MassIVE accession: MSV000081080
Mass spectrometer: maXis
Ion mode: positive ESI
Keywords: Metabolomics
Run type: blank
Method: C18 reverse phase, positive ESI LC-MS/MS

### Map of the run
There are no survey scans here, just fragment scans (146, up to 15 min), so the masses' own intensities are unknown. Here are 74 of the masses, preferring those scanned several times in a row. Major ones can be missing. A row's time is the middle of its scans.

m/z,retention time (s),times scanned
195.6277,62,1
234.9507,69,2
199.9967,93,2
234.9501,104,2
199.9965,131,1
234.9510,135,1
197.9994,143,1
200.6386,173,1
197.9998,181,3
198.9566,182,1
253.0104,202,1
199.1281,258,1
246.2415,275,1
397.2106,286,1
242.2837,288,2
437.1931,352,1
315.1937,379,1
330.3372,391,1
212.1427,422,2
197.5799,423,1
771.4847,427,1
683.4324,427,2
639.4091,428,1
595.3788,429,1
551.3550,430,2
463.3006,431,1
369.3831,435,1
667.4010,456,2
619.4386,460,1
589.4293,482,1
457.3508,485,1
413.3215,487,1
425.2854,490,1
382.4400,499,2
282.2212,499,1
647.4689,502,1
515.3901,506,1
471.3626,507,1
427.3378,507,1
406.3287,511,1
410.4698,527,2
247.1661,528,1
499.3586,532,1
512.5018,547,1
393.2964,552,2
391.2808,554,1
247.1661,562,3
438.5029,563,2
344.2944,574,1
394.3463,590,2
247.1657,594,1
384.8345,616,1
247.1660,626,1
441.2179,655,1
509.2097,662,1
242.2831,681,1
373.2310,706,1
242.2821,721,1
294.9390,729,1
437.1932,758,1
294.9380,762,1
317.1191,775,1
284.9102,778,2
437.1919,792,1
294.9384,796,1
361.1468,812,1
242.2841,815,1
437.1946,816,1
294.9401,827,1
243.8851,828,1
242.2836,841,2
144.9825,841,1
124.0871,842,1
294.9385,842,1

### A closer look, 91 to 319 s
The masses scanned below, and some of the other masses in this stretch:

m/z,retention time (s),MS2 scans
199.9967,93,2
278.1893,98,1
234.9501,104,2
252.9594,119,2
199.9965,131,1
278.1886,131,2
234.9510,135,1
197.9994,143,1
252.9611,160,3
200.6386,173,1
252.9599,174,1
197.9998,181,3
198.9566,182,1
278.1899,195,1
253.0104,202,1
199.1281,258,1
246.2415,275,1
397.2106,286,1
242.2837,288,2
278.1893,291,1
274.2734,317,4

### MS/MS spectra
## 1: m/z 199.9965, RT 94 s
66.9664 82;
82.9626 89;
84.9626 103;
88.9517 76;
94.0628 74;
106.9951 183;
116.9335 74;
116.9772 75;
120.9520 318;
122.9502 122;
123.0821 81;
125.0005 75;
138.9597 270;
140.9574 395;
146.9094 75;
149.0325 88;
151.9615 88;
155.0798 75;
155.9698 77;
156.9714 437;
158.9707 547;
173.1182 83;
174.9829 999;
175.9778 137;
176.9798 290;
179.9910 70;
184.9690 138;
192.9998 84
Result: Reads as inorganic or metal-containing ion. This scan alone may not settle the call. Estimated probability 0.78.

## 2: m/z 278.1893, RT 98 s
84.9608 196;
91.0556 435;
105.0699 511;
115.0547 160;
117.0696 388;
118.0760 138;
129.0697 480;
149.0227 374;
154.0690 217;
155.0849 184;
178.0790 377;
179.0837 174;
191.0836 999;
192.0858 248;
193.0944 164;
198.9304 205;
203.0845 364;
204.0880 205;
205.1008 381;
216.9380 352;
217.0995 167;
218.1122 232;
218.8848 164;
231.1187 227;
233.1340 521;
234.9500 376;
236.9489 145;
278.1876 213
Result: The ion is C20H24N+. Much of the strong signal is not assigned to this ion.

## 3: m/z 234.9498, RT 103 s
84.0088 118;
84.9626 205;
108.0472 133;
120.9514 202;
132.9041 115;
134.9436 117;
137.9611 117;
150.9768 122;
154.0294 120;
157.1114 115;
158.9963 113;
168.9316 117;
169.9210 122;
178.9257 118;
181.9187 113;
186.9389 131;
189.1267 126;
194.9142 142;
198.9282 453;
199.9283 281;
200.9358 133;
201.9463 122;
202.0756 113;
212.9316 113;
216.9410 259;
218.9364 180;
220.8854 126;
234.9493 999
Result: Losses from the precursor: 2 H2O to 198.9282. No formula scored well. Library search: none.

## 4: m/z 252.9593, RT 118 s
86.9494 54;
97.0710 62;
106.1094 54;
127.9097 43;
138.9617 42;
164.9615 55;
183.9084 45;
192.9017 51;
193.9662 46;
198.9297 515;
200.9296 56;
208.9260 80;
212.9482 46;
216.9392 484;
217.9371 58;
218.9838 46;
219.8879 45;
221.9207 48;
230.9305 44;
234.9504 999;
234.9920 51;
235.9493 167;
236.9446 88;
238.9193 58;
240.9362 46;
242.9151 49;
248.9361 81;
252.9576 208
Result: Reads as inorganic or metal-containing ion. Estimated probability 0.80.

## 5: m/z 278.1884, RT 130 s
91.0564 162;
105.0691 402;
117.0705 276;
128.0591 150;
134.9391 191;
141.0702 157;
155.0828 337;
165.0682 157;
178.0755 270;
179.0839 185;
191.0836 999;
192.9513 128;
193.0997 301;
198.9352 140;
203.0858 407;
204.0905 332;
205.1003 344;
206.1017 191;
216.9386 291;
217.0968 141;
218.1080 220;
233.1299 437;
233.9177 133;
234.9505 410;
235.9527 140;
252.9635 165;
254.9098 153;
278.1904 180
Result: The ion is C20H24N+. This scan alone may not settle the call. Much of the strong signal is not assigned to this ion.

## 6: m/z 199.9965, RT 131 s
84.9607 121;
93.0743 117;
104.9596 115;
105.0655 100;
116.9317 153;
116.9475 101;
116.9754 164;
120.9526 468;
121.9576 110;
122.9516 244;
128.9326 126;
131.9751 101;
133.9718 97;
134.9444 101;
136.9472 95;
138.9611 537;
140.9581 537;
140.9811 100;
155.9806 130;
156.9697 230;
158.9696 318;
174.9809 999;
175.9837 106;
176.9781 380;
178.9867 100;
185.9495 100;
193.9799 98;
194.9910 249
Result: Reads as inorganic or metal-containing ion. This scan alone may not settle the call. Estimated probability 0.78.

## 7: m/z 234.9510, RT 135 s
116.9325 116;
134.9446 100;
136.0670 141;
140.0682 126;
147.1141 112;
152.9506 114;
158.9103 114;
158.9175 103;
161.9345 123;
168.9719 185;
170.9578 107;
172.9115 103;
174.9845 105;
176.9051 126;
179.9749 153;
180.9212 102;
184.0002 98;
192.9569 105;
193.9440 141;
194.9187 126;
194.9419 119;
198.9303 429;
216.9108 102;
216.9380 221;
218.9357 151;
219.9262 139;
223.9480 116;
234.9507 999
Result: Tentative composition C4H4N4O2PS2+.

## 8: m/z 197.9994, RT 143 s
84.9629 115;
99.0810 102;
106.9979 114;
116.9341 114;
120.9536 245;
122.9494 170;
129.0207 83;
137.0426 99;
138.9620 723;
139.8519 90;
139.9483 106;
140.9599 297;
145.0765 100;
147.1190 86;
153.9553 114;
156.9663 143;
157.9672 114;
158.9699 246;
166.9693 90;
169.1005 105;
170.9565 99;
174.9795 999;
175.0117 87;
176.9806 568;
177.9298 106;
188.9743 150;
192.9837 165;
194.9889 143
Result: Reads as inorganic or metal-containing ion. This scan alone may not settle the call. Estimated probability 0.77.

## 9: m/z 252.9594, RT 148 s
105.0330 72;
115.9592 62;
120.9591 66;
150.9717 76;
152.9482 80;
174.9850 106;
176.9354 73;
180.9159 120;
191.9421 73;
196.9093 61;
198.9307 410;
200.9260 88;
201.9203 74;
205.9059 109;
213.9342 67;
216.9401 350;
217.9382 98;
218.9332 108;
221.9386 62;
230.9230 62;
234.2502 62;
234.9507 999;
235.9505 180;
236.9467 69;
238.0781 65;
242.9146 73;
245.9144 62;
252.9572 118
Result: Reads as inorganic or metal-containing ion. This scan alone may not settle the call. Estimated probability 0.78.

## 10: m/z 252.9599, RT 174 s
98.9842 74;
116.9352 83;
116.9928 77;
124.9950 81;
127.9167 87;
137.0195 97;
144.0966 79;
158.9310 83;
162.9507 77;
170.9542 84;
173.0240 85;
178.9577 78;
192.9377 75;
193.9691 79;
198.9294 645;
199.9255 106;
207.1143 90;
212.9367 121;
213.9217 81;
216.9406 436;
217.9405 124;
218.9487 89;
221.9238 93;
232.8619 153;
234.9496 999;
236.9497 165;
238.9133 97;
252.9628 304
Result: Reads as inorganic or metal-containing ion. This scan alone may not settle the call. Estimated probability 0.66.

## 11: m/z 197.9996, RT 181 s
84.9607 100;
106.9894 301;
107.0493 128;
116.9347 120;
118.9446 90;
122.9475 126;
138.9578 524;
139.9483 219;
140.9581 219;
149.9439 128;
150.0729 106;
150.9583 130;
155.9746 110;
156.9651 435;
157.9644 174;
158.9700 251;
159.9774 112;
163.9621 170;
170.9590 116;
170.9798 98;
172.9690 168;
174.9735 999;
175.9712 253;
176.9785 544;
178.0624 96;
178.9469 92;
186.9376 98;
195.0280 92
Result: Reads as inorganic or metal-containing ion. This scan alone may not settle the call. Estimated probability 0.76.

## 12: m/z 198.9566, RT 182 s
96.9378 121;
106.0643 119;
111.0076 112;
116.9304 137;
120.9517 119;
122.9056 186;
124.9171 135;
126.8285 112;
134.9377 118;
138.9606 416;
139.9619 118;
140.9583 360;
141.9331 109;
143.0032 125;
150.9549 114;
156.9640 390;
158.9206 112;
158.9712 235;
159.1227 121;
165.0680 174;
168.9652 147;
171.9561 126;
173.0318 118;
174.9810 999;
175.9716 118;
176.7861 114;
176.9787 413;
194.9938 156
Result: No formula scored well. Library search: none.

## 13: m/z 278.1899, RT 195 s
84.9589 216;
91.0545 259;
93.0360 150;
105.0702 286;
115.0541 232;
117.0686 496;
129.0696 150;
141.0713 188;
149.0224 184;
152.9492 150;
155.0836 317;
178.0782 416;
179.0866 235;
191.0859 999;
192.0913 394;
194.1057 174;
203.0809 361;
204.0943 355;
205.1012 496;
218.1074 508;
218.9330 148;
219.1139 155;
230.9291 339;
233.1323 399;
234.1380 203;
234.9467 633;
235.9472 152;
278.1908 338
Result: The ion is C20H24N+. Much of the strong signal is not assigned to this ion.

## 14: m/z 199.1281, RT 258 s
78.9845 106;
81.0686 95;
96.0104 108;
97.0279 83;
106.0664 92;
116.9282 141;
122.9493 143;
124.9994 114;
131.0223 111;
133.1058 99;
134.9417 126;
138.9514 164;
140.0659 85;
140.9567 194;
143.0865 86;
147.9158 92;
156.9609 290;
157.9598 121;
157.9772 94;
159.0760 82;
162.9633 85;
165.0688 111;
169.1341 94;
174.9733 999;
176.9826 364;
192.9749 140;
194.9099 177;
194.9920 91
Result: No formula scored well. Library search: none.

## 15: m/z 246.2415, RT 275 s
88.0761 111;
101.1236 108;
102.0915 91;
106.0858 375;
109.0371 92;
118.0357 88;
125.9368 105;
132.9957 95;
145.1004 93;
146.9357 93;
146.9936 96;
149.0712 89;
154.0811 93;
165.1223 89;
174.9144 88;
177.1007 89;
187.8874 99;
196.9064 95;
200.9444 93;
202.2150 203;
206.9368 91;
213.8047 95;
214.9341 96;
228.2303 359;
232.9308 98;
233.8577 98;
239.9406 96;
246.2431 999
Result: Tentative composition C14H32NO2+.

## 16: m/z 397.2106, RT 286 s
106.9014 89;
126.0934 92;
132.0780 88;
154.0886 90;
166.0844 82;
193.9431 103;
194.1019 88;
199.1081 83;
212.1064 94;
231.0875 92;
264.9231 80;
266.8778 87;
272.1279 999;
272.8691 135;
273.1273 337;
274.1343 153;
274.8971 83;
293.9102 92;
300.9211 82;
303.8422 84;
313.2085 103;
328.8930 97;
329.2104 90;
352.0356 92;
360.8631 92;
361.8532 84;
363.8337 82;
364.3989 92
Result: Tentative composition C23H29N2O4+. This scan alone may not settle the call. Estimated probability 0.75.
Annotated peaks: 329.2104 C21H29O3+ (loss of C2N2O); 273.1273 C20H17O+; 272.1279 C16H18NO3+ (loss of C7H11NO); 212.1064 C14H14NO+ (loss of C9H15NO3); 199.1081 C9H15N2O3+ (loss of C14H14O)

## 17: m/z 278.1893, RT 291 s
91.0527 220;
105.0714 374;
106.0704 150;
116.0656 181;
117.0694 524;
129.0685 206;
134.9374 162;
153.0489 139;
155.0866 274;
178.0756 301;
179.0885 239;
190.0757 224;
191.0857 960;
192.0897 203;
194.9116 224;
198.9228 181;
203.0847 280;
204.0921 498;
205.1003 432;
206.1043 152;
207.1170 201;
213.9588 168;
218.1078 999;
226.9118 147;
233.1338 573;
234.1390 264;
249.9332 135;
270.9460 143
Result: The ion is C20H24N+.

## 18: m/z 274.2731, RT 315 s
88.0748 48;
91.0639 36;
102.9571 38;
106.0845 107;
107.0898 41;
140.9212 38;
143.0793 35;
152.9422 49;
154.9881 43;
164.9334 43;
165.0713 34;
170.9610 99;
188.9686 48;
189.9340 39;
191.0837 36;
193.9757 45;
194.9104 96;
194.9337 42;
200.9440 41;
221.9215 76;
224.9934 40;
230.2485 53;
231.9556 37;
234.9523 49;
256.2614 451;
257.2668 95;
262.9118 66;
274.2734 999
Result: Tentative composition C16H36NO2+.

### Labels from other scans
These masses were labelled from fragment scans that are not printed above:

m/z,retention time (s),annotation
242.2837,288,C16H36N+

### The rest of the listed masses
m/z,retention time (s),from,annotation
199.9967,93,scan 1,probably an inorganic or metal-containing ion
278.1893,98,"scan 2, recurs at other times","probably C20H24N+ (the spectrum may be mixed) (perhaps background, or a peak's tail)"
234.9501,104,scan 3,no label
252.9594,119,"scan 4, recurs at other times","probably an inorganic or metal-containing ion (perhaps background, or a peak's tail)"
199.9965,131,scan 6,probably an inorganic or metal-containing ion
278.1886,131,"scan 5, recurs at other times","probably C20H24N+ (the spectrum may be mixed) (perhaps background, or a peak's tail)"
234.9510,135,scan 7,tentatively C4H4N4O2PS2+
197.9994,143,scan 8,probably an inorganic or metal-containing ion
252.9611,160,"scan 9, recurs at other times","probably an inorganic or metal-containing ion (perhaps background, or a peak's tail)"
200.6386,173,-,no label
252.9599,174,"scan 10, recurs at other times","probably an inorganic or metal-containing ion (perhaps background, or a peak's tail)"
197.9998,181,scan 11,probably an inorganic or metal-containing ion
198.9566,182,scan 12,no label
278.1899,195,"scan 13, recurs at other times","probably C20H24N+ (the spectrum may be mixed) (perhaps background, or a peak's tail)"
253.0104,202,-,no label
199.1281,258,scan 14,no label
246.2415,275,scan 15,tentatively C14H32NO2+
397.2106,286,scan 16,tentatively C23H29N2O4+
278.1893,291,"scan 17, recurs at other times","probably C20H24N+ (perhaps background, or a peak's tail)"
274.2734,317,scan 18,tentatively C16H36NO2+